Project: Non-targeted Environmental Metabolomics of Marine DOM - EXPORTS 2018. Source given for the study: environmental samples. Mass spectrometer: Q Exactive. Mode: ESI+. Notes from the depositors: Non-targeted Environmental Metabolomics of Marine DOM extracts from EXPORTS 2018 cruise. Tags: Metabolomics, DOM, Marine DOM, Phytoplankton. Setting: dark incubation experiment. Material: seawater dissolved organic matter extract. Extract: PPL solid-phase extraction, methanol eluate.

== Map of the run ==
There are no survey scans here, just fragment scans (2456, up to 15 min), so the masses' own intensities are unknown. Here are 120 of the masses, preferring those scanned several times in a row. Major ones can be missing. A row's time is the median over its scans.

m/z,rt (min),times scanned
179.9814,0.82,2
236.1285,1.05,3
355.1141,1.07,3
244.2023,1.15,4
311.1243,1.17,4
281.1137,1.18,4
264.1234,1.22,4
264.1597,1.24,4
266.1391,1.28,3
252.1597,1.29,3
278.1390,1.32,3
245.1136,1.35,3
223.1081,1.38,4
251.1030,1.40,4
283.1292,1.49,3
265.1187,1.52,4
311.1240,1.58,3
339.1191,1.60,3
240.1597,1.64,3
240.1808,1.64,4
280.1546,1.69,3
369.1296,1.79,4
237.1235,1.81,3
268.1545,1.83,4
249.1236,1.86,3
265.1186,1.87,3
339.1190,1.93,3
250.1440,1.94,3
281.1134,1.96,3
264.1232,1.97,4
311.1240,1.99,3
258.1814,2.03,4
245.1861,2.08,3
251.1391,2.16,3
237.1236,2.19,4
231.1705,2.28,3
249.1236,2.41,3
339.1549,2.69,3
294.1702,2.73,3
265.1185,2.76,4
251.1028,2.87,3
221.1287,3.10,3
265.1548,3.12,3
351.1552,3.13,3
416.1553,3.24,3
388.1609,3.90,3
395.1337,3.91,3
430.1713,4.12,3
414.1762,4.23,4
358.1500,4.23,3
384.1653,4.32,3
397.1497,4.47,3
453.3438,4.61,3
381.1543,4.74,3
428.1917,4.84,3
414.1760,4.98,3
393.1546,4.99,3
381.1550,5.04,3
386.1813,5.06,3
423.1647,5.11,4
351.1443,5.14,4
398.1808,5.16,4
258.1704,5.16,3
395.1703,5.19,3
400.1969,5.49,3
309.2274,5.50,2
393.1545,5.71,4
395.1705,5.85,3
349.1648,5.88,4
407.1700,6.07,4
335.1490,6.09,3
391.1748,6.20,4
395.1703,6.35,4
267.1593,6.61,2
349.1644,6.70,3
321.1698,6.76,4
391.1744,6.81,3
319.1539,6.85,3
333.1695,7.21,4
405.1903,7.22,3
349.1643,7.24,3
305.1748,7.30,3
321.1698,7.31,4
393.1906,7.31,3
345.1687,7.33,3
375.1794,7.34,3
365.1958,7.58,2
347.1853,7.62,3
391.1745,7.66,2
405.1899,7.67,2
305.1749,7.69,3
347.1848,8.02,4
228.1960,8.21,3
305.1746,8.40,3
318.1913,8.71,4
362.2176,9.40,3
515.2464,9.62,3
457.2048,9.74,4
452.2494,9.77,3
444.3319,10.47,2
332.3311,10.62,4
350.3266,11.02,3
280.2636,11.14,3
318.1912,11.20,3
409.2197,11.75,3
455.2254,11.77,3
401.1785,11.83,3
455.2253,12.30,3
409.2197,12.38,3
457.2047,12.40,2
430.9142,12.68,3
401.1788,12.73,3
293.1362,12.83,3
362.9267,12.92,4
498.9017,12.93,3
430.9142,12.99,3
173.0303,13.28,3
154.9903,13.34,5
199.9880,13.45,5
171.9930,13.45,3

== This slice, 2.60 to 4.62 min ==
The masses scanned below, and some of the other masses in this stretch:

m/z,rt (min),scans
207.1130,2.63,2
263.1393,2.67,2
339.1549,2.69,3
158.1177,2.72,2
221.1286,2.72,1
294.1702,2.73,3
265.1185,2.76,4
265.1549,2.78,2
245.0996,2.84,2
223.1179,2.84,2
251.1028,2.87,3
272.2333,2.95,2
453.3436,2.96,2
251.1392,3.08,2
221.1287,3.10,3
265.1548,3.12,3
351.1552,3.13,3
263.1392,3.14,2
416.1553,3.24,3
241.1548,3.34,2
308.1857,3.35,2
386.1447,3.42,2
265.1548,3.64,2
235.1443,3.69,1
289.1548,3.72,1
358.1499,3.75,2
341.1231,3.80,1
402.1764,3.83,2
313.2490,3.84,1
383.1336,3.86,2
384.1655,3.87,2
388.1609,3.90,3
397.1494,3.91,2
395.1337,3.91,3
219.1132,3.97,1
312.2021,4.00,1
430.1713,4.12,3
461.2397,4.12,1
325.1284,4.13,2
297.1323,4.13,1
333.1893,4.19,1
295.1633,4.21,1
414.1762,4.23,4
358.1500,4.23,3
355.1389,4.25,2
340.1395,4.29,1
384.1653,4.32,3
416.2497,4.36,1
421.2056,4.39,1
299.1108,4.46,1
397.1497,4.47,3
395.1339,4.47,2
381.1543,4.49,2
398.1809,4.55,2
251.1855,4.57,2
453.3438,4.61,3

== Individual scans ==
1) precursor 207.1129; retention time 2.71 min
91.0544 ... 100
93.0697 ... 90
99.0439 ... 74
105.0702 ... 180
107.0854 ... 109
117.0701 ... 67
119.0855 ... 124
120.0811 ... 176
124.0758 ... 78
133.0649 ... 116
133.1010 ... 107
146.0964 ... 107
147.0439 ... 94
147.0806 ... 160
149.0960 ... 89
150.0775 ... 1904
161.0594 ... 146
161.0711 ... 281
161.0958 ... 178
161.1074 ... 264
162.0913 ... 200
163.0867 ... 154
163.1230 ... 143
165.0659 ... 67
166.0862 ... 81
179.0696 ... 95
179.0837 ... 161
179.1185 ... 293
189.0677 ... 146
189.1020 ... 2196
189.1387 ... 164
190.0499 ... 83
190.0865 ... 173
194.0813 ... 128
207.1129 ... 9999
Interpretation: Composition C11H15N2O2+; not identified further.
Peaks:
207.1129 = C11H15N2O2+ precursor
190.0865 = C11H12NO2+ loss of NH3
189.1020 = C11H13N2O+ loss of H2O
179.1185 = C10H15N2O+ loss of CO
163.1230 = C10H15N2+ loss of CO2
163.0867 = C9H11N2O+ loss of C2H4O
162.0913 = C10H12NO+ loss of CH3NO
161.1074 = C10H13N2+ loss of CH2O2
161.0711 = C9H9N2O+ loss of C2H6O
161.0594 = C10H9O2+ loss of CH6N2
149.0960 = C10H13O+ loss of CH2N2O
147.0806 = C10H11O+ loss of CH4N2O
147.0439 = C9H7O2+ loss of C2H8N2
146.0964 = C10H12N+ loss of CH3NO2
133.1010 = C10H13+ loss of CH2N2O2
133.0649 = C9H9O+ loss of C2H6N2O
120.0811 = C8H10N+ loss of C3H5NO2
119.0855 = C9H11+ loss of C2H4N2O2
107.0854 = C8H11+
105.0702 = C8H9+
93.0697 = C7H9+
91.0544 = C7H7+

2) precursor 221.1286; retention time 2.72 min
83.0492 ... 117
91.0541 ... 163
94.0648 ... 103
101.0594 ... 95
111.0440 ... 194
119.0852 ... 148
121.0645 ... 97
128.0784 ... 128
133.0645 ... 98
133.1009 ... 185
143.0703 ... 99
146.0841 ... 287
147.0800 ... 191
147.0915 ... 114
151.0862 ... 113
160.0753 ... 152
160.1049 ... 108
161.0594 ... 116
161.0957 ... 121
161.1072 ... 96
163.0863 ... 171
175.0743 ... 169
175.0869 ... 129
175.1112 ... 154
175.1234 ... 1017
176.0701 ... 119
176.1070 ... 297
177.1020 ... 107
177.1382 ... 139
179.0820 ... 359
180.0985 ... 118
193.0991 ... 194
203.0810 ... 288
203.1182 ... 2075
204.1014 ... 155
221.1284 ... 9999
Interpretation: Likely formula C12H16N2O2 ([M+H]+, ion C12H17N2O2+).
Peaks:
221.1284 = C12H17N2O2+ precursor
204.1014 = C12H14NO2+ loss of NH3
203.1182 = C12H15N2O+ loss of H2O
179.0820 = C9H11N2O2+ loss of C3H6
177.1382 = C11H17N2+ loss of CO2
177.1020 = C10H13N2O+ loss of C2H4O
176.1070 = C11H14NO+ loss of CH3NO
176.0701 = C10H10NO2+ loss of C2H7N
175.1234 = C11H15N2+ loss of CH2O2
175.0869 = C10H11N2O+ loss of C2H6O
163.0863 = C9H11N2O+ loss of C3H6O
161.1072 = C10H13N2+ loss of C2H4O2
161.0957 = C11H13O+ loss of CH4N2O
161.0594 = C10H9O2+ loss of C2H8N2
160.0753 = C10H10NO+ loss of C2H7NO
151.0862 = C8H11N2O+ loss of C4H6O
147.0915 = C9H11N2+ loss of C3H6O2
147.0800 = C10H11O+ loss of C2H6N2O
146.0841 = C9H10N2+•
133.1009 = C10H13+ loss of C2H4N2O2
133.0645 = C9H9O+ loss of C3H8N2O
121.0645 = C8H9O+
119.0852 = C9H11+
111.0440 = C6H7O2+
101.0594 = C5H9O2+
94.0648 = C6H8N+
91.0541 = C7H7+
83.0492 = C5H7O+

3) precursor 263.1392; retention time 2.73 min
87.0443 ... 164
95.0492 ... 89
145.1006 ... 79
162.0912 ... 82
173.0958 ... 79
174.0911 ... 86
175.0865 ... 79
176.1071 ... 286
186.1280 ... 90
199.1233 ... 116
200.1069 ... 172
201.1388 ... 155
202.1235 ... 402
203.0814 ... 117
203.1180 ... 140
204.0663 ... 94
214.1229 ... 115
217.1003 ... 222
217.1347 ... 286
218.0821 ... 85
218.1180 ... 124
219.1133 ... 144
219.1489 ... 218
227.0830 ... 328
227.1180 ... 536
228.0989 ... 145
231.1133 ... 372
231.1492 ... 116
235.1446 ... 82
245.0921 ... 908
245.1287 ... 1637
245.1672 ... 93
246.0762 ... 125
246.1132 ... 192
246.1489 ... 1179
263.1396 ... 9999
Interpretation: Composition C14H19N2O3+; not identified further. Possibly formed in the source.
Peaks:
263.1396 = C14H19N2O3+ precursor
246.1132 = C14H16NO3+ loss of NH3
245.1287 = C14H17N2O2+ loss of H2O
235.1446 = C13H19N2O2+ loss of CO
231.1133 = C13H15N2O2+ loss of CH4O
227.1180 = C14H15N2O+ loss of 2 H2O
219.1489 = C13H19N2O+ loss of CO2
219.1133 = C12H15N2O2+ loss of C2H4O
218.1180 = C13H16NO2+ loss of CH3NO
218.0821 = C12H12NO3+ loss of C2H7N
204.0663 = C11H10NO3+ loss of C3H9N
203.1180 = C12H15N2O+ loss of C2H4O2
203.0814 = C11H11N2O2+ loss of C3H8O
202.1235 = C13H16NO+ loss of CH3NO2
201.1388 = C13H17N2+ loss of CH2O3
200.1069 = C13H14NO+ loss of CH5NO2
199.1233 = C13H15N2+ loss of CH2O2 + H2O
186.1280 = C13H16N+ loss of CH3NO3
176.1071 = C11H14NO+ loss of C3H5NO2
175.0865 = C10H11N2O+ loss of C4H8O2
174.0911 = C11H12NO+ loss of C3H7NO2
173.0958 = C12H13O+ loss of C2H6N2O2
162.0912 = C10H12NO+
145.1006 = C11H13+
95.0492 = C6H7O+
87.0443 = C4H7O2+

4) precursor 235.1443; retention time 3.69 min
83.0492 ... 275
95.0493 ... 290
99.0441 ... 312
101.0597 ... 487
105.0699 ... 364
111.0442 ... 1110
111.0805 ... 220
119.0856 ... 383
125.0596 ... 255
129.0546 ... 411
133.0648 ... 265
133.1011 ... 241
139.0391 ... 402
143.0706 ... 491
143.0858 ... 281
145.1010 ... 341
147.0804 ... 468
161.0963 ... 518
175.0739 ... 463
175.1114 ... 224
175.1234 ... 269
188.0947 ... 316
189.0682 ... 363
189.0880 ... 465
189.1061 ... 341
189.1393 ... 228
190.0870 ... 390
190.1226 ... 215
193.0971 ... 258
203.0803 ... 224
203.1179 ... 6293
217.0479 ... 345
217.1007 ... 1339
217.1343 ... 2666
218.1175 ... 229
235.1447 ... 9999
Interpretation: Likely formula C13H18N2O2 ([M+H]+, ion C13H19N2O2+).
Peaks:
235.1447 = C13H19N2O2+ precursor
217.1343 = C13H17N2O+ loss of H2O
203.1179 = C12H15N2O+ loss of CH4O
193.0971 = C10H13N2O2+ loss of C3H6
190.0870 = C11H12NO2+ loss of C2H7N
175.1234 = C11H15N2+ loss of C2H4O2
161.0963 = C11H13O+ loss of C2H6N2O
147.0804 = C10H11O+ loss of C3H8N2O
145.1010 = C11H13+ loss of C2H6N2O2
143.0858 = C11H11+ loss of C2H8N2O2
133.0648 = C9H9O+
125.0596 = C7H9O2+
119.0856 = C9H11+
111.0442 = C6H7O2+
105.0699 = C8H9+
101.0597 = C5H9O2+
99.0441 = C5H7O2+
95.0493 = C6H7O+
83.0492 = C5H7O+

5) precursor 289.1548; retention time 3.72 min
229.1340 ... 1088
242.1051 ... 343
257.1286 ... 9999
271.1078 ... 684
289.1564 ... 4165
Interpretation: [M+H]+ of C16H20N2O3; best candidate, uncertain: COC(=O)c1ccc(C)cc1C1=NC(C)(C(C)C)C(=O)N1.
Candidates for C16H20N2O3 [M+H]+, with the chance of each:
COC(=O)c1ccc(C)cc1C1=NC(C)(C(C)C)C(=O)N1, p=62%
Imazamethabenz methyl (meta), COC(=O)c1cc(C)ccc1C1=NC(C)(C(C)C)C(=O)N1, p=16%
Rollipyrrole, C=CC1=C(C)C(=O)NC1(C=C1NC(=O)C(CC)=C1C)OC, p=6%
CCC1=C(C)C(=O)NC1=Cc1[nH]c(C)c(C(=O)OC)c1C, p=4%
other, p=12%
Peaks:
289.1564 = C16H21N2O3+ precursor
257.1286 = C15H17N2O2+ loss of CH4O
229.1340 = C14H17N2O+ loss of C2H4O2

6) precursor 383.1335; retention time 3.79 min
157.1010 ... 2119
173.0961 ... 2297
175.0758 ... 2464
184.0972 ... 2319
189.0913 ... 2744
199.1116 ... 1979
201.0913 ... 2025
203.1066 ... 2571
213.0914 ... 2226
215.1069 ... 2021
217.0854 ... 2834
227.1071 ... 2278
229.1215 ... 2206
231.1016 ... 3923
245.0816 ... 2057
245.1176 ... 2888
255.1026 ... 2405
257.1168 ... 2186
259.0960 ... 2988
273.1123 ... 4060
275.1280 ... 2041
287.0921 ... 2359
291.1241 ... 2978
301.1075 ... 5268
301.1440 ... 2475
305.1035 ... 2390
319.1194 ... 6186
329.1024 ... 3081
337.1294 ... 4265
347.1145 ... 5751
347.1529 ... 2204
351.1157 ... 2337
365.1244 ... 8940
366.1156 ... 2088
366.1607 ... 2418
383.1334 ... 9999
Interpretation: Likely formula C18H22O9 ([M+H]+, ion C18H23O9+).
Peaks:
383.1334 = C18H23O9+ precursor
337.1294 = C17H21O7+ loss of CH2O2
329.1024 = C18H17O6+ loss of 3 H2O
301.1075 = C17H17O5+
287.0921 = C16H15O5+
275.1280 = C16H19O4+
273.1123 = C16H17O4+
259.0960 = C15H15O4+
257.1168 = C16H17O3+
255.1026 = C16H15O3+
245.1176 = C15H17O3+
245.0816 = C14H13O4+
231.1016 = C14H15O3+
229.1215 = C15H17O2+
227.1071 = C15H15O2+
217.0854 = C13H13O3+
215.1069 = C14H15O2+
213.0914 = C14H13O2+
203.1066 = C13H15O2+
201.0913 = C13H13O2+
199.1116 = C14H15O+
189.0913 = C12H13O2+
175.0758 = C11H11O2+
173.0961 = C12H13O+
157.1010 = C12H13+

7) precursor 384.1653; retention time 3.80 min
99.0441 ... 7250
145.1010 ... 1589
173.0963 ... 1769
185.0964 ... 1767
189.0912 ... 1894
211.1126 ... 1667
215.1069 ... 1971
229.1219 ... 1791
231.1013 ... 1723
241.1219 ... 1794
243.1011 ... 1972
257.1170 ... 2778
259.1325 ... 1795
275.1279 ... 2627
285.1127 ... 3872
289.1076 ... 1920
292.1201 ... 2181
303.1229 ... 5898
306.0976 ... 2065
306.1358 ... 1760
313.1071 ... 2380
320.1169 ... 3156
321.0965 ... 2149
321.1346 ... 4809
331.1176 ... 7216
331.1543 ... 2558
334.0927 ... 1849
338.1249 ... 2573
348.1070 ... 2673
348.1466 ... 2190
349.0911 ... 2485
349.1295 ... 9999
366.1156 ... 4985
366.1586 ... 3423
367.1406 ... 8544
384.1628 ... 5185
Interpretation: Low-mass fragments fit 145.1010 C11H13+, 99.0441 C5H7O2+.

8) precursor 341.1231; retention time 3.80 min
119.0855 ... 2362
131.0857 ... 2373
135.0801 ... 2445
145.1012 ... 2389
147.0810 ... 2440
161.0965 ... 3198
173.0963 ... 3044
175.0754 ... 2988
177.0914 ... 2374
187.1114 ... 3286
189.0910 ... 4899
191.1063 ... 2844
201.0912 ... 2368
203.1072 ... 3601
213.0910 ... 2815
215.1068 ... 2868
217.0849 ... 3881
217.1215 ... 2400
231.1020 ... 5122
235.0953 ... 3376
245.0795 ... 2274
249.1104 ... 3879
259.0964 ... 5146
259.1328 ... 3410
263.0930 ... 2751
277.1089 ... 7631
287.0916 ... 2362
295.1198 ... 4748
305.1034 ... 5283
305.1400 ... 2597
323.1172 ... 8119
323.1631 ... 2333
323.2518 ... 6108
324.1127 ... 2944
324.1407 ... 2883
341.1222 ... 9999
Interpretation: Likely formula C16H20O8 ([M+H]+, ion C16H21O8+).

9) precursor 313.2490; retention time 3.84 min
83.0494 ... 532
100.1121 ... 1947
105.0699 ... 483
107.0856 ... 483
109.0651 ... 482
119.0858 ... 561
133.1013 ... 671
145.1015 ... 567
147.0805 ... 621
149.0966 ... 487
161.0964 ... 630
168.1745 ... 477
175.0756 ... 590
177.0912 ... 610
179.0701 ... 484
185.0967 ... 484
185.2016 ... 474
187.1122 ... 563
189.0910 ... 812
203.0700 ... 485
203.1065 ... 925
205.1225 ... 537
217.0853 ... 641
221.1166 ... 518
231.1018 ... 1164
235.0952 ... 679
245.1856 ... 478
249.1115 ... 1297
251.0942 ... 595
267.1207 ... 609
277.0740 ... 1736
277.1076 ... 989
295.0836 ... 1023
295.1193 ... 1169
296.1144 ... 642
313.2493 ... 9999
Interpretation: Tentative composition C17H33N2O3+. Another ion of the same compound would help confirm this.

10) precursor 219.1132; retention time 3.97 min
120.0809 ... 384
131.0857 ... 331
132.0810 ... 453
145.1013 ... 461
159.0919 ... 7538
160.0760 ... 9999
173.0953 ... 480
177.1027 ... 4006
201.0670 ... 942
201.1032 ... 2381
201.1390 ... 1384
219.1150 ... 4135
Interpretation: Tentatively N-Acetylserotonin, CC(=O)NCCc1c[nH]c2ccc(O)cc12 or a related isomer (C12H14N2O2, [M+H]+). Likely class: Indoles and derivatives.
Candidates for C12H14N2O2 [M+H]+, with the chance of each:
N-Acetylserotonin, CC(=O)NCCc1c[nH]c2ccc(O)cc12, p=10%
N-[2-(2-oxo-1,3-dihydroindol-3-yl)ethyl]acetamide, CC(=O)NCCC1C(=O)Nc2ccccc21, p=9%
1-acetyl-1,2,3,3a,8,8ahexahydropyrrolo[2,3-b]indol-3a-ol, CC(=O)N1CCC2(O)c3ccccc3NC12, p=4%
other, p=77%
Peaks:
219.1150 = C12H15N2O2+ precursor
201.1032 = C12H13N2O+ loss of H2O
177.1027 = C10H13N2O+ loss of C2H2O
160.0760 = C10H10NO+ loss of C2H5NO
159.0919 = C10H11N2+ loss of C2H4O2
145.1013 = C11H13+ loss of CH2N2O2
132.0810 = C9H10N+ loss of C3H5NO2

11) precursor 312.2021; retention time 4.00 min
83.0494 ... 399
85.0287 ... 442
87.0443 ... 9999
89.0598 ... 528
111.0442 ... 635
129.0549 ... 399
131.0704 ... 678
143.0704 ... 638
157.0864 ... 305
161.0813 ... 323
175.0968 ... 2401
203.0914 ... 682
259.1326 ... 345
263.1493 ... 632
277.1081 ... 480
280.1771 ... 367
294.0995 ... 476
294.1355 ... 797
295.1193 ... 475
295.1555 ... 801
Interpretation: Likely formula C13H26O7 ([M+NH4]+, ion C13H30NO7+).
Peaks:
263.1493 = C12H23O6+
143.0704 = C7H11O3+
131.0704 = C6H11O3+
111.0442 = C6H7O2+
89.0598 = C4H9O2+
87.0443 = C4H7O2+
85.0287 = C4H5O2+

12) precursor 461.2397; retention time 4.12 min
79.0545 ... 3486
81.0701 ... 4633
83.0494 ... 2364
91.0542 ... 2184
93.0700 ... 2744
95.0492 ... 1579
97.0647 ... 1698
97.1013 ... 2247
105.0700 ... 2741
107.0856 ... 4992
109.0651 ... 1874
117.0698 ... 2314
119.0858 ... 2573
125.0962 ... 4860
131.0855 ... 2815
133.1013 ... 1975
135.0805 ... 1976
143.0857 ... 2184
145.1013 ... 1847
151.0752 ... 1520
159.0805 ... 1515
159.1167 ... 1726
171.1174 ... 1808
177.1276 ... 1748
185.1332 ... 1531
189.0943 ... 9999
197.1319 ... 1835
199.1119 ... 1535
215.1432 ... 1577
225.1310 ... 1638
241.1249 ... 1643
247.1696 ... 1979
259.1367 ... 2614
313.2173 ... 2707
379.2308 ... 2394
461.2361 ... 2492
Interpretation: Low-mass fragments fit 171.1174 C13H15+, 159.1167 C12H15+, 145.1013 C11H13+, 143.0857 C11H11+, 135.0805 C9H11O+, 133.1013 C10H13+, 131.0855 C10H11+, 125.0962 C8H13O+, 119.0858 C9H11+, 117.0698 C9H9+, 109.0651 C7H9O+, 107.0856 C8H11+, 105.0700 C8H9+, 97.1013 C7H13+, 97.0647 C6H9O+, 95.0492 C6H7O+, 93.0700 C7H9+, 91.0542 C7H7+, 83.0494 C5H7O+, 81.0701 C6H9+, 79.0545 C6H7+. Commonly read as 91.0542 (benzyl or tropylium), though other structures fit. Formula candidates: C23H41O5S2+ 0.08.

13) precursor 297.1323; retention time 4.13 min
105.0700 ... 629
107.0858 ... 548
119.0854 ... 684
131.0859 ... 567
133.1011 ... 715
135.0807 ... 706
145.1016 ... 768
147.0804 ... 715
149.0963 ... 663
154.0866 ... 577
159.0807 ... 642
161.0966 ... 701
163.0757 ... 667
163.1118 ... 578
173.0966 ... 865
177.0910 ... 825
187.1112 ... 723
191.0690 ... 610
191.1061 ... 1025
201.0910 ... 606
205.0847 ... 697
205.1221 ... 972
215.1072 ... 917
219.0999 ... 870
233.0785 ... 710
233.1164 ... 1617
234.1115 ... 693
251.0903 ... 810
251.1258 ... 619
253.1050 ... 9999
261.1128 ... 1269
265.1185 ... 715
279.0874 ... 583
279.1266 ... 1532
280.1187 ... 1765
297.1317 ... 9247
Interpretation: Losses from the precursor: CH2O2 + H2O to 233.1164. Low-mass fragments fit 163.1118 C11H15O+, 154.0866 C8H12NO2+, 149.0963 C10H13O+, 145.1016 C11H13+, 135.0807 C9H11O+, 133.1011 C10H13+, 131.0859 C10H11+, 119.0854 C9H11+, 107.0858 C8H11+, 105.0700 C8H9+.

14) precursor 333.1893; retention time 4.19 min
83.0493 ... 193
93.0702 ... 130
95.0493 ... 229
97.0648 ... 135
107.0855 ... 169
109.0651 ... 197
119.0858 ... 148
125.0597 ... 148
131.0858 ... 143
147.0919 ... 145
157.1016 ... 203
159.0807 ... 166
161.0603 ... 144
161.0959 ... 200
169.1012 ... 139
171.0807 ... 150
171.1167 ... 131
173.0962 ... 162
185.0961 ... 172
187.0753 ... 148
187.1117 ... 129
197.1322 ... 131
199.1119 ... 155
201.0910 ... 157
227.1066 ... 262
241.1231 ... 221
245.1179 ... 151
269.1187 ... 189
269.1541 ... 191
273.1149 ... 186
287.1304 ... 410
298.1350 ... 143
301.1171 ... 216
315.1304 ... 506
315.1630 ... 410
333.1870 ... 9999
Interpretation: Tentative composition C14H30NaO7+. Another ion of the same compound would help confirm this.

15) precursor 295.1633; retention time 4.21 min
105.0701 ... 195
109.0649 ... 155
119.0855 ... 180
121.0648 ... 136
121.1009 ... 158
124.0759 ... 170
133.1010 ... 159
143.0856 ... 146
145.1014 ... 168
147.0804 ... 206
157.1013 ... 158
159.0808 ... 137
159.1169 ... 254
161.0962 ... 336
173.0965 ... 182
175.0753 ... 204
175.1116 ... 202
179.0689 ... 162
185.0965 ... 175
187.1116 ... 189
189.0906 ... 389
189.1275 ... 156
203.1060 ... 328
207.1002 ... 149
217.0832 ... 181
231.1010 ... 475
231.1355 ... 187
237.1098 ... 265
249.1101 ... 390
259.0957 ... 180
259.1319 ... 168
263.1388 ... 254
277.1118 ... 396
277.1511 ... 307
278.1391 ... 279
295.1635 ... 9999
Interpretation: Likely formula C13H24N2O4 ([M+Na]+, ion C13H24N2NaO4+). Likely class: Fatty Acyls. Another ion of the same compound would help confirm this.
Peaks:
295.1635 = C13H24N2NaO4+ precursor
249.1101 = C12H18NaO4+ loss of CH6N2
237.1098 = C11H18NaO4+ loss of C2H6N2
207.1002 = C10H16NaO3+ loss of C3H8N2O
203.1060 = C13H15O2+
189.0906 = C12H13O2+
179.0689 = C8H12NaO3+
175.1116 = C12H15O+
175.0753 = C11H11O2+
173.0965 = C12H13O+
161.0962 = C11H13O+
159.1169 = C12H15+
159.0808 = C11H11O+
157.1013 = C12H13+
147.0804 = C10H11O+
145.1014 = C11H13+
143.0856 = C11H11+
133.1010 = C10H13+
124.0759 = C7H10NO+
121.1009 = C9H13+
121.0648 = C8H9O+
119.0855 = C9H11+
109.0649 = C7H9O+
105.0701 = C8H9+

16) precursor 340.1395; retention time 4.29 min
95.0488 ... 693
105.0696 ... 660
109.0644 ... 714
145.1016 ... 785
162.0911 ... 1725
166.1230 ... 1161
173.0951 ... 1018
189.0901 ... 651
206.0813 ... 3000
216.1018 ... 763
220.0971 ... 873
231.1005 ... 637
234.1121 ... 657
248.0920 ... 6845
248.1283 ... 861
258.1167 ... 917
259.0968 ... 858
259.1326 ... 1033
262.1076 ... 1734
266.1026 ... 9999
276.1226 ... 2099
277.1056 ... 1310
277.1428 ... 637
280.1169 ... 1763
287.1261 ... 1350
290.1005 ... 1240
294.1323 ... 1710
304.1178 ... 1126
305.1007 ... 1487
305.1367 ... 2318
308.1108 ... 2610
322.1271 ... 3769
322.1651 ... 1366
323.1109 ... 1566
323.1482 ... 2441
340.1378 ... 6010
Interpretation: Likely formula C16H21NO7 ([M+H]+, ion C16H22NO7+).
Peaks:
340.1378 = C16H22NO7+ precursor
304.1178 = C16H18NO5+ loss of 2 H2O
276.1226 = C15H18NO4+ loss of CH2O2 + H2O
266.1026 = C13H16NO5+ loss of C3H6O2
262.1076 = C14H16NO4+ loss of C2H6O3
259.0968 = C15H15O4+
248.1283 = C14H18NO3+ loss of C2H4O4
248.0920 = C13H14NO4+ loss of C3H8O3
234.1121 = C13H16NO3+
220.0971 = C12H14NO3+
216.1018 = C13H14NO2+
206.0813 = C11H12NO3+
166.1230 = C10H16NO+
162.0911 = C10H12NO+
145.1016 = C11H13+
109.0644 = C7H9O+
105.0696 = C8H9+
95.0488 = C6H7O+

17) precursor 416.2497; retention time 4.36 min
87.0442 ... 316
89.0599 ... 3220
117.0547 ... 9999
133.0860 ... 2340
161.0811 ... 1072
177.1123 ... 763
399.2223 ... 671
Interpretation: Tentatively COC(=O)COCCOCCOCCOCCOCCOCCOCCO or a related isomer (C17H34O10, [M+NH4]+). Likely class: Carboxylic acids and derivatives.
Candidates for C17H34O10 [M+NH4]+, with the chance of each:
COC(=O)COCCOCCOCCOCCOCCOCCOCCO, p=38%
other, p=62%
Peaks:
399.2223 = C17H35O10+ loss of NH3
177.1123 = C8H17O4+
161.0811 = C7H13O4+
133.0860 = C6H13O3+
117.0547 = C5H9O3+
89.0599 = C4H9O2+

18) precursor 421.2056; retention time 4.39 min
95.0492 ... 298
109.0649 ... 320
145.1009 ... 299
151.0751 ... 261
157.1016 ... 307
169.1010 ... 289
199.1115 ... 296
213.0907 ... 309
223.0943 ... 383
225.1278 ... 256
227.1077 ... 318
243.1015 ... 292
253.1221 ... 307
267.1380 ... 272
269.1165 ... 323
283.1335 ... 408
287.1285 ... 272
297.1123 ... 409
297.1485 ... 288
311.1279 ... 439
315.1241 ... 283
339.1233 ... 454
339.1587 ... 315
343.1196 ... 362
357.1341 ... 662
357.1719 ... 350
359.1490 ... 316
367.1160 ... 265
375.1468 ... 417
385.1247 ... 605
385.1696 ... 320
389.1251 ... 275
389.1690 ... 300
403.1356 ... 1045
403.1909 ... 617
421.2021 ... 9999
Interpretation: Appears at about the same time as scan 17, and the two masses fit one molecule, C17H34O10, as [M+NH4]+ there and [M+Na]+ here. That would make the ion C17H34NaO10+.

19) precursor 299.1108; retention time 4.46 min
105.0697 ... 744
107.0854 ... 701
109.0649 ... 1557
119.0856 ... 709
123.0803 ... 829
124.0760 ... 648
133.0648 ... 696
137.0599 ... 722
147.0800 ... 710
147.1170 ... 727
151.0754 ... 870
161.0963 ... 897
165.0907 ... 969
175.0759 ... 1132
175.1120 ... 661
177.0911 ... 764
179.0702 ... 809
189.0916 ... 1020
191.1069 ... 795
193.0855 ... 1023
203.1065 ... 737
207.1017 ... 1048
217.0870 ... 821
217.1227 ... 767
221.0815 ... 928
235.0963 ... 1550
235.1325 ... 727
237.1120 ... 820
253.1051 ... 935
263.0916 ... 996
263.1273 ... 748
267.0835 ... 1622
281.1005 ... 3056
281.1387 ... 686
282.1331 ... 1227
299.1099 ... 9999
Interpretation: Reads as calcium adduct ion (CaC12H23N2O2S+).

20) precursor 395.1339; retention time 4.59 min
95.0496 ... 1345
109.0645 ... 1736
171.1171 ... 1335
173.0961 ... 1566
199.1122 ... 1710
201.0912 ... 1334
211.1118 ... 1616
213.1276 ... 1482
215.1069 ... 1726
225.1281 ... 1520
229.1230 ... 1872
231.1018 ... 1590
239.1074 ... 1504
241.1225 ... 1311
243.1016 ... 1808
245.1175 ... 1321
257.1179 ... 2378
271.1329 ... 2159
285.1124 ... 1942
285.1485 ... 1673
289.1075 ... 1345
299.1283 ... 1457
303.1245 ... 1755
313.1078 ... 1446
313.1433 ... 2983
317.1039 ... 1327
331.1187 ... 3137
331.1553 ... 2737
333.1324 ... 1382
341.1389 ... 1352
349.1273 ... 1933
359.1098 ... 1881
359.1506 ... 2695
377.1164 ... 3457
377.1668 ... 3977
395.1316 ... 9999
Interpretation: Likely formula C19H22O9 ([M+H]+, ion C19H23O9+).
Peaks:
395.1316 = C19H23O9+ precursor
349.1273 = C18H21O7+ loss of CH2O2
331.1187 = C18H19O6+ loss of CH2O2 + H2O
313.1078 = C18H17O5+
299.1283 = C18H19O4+ loss of CH4O5
289.1075 = C16H17O5+
285.1124 = C17H17O4+
271.1329 = C17H19O3+
257.1179 = C16H17O3+
245.1175 = C15H17O3+
243.1016 = C15H15O3+
241.1225 = C16H17O2+
239.1074 = C16H15O2+
231.1018 = C14H15O3+
229.1230 = C15H17O2+
225.1281 = C16H17O+
215.1069 = C14H15O2+
213.1276 = C15H17O+
211.1118 = C15H15O+
201.0912 = C13H13O2+
199.1122 = C14H15O+
173.0961 = C12H13O+
171.1171 = C13H15+
109.0645 = C7H9O+
95.0496 = C6H7O+

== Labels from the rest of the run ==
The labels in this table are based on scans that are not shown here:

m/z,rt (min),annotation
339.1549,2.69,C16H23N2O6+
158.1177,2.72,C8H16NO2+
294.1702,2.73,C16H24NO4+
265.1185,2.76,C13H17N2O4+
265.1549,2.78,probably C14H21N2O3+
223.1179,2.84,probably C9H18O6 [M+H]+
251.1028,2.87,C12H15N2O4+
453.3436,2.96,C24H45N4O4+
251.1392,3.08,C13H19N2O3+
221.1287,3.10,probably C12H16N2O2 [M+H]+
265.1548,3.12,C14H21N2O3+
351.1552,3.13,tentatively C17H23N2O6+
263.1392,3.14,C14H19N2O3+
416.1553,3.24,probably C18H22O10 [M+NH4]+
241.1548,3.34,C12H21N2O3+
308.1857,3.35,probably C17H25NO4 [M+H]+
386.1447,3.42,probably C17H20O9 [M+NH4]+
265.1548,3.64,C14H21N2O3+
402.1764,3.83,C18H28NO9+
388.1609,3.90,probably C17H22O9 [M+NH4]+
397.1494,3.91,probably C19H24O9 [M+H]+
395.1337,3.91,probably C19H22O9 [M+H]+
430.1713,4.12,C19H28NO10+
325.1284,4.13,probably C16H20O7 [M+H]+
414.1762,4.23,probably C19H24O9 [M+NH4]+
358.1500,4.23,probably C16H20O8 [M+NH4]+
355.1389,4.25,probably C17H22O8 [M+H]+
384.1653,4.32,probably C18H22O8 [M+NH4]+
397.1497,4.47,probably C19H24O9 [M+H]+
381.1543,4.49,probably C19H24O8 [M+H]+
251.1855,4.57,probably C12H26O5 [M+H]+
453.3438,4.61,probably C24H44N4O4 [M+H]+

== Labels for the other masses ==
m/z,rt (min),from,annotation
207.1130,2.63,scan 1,C11H15N2O2+
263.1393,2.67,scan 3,C14H19N2O3+
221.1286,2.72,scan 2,probably C12H16N2O2 [M+H]+
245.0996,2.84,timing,probably [M+Na]+ of the molecule that gives 223.1179 (C9H18O6)
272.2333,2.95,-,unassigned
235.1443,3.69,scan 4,probably C13H18N2O2 [M+H]+
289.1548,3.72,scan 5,"tentatively COC(=O)c1ccc(C)cc1C1=NC(C)(C(C)C)C(=O)N1, C16H20N2O3 [M+H]+"
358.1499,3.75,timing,probably [M+NH4]+ of the molecule that gives 341.1231 (C16H20O8)
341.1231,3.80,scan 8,probably C16H20O8 [M+H]+
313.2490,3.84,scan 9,tentatively C17H33N2O3+
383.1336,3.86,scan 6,probably C18H22O9 [M+H]+
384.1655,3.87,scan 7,unassigned
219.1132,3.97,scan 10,"tentatively N-Acetylserotonin or an isomer, C12H14N2O2 [M+H]+"
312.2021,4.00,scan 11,probably C13H26O7 [M+NH4]+
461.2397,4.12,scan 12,unassigned
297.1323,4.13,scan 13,unassigned
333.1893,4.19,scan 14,tentatively C14H30NaO7+
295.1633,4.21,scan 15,probably C13H24N2O4 [M+Na]+
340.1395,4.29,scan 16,probably C16H21NO7 [M+H]+
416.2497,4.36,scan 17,"tentatively COC(=O)COCCOCCOCCOCCOCCOCCOCCO or an isomer, C17H34O10 [M+NH4]+, usually a lab contaminant"
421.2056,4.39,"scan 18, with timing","probably [M+Na]+ of the molecule that gives 416.2497 (tentatively COC(=O)COCCOCCOCCOCCOCCOCCOCCO or an isomer), usually a lab contaminant"
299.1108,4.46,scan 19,probably a calcium adduct ion
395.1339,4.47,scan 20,probably C19H22O9 [M+H]+
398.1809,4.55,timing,probably [M+NH4]+ of the molecule that gives 381.1543 (C19H24O8)

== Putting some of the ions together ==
- At 2.84 min, 2 masses probably come from one molecule, C9H18O6: 223.1179 [M+H]+ and 245.0996 [M+Na]+.
- At 3.80 min, 2 masses probably come from one molecule, C16H20O8: 341.1231 [M+H]+ and 358.1499 [M+NH4]+.
- At 4.36 min, 2 masses probably come from one molecule, tentatively COC(=O)COCCOCCOCCOCCOCCOCCOCCO or an isomer (C17H34O10), usually a lab contaminant: 416.2497 [M+NH4]+ and 421.2056 [M+Na]+.
- At 4.49 min, 2 masses probably come from one molecule, C19H24O8: 381.1543 [M+H]+ and 398.1809 [M+NH4]+.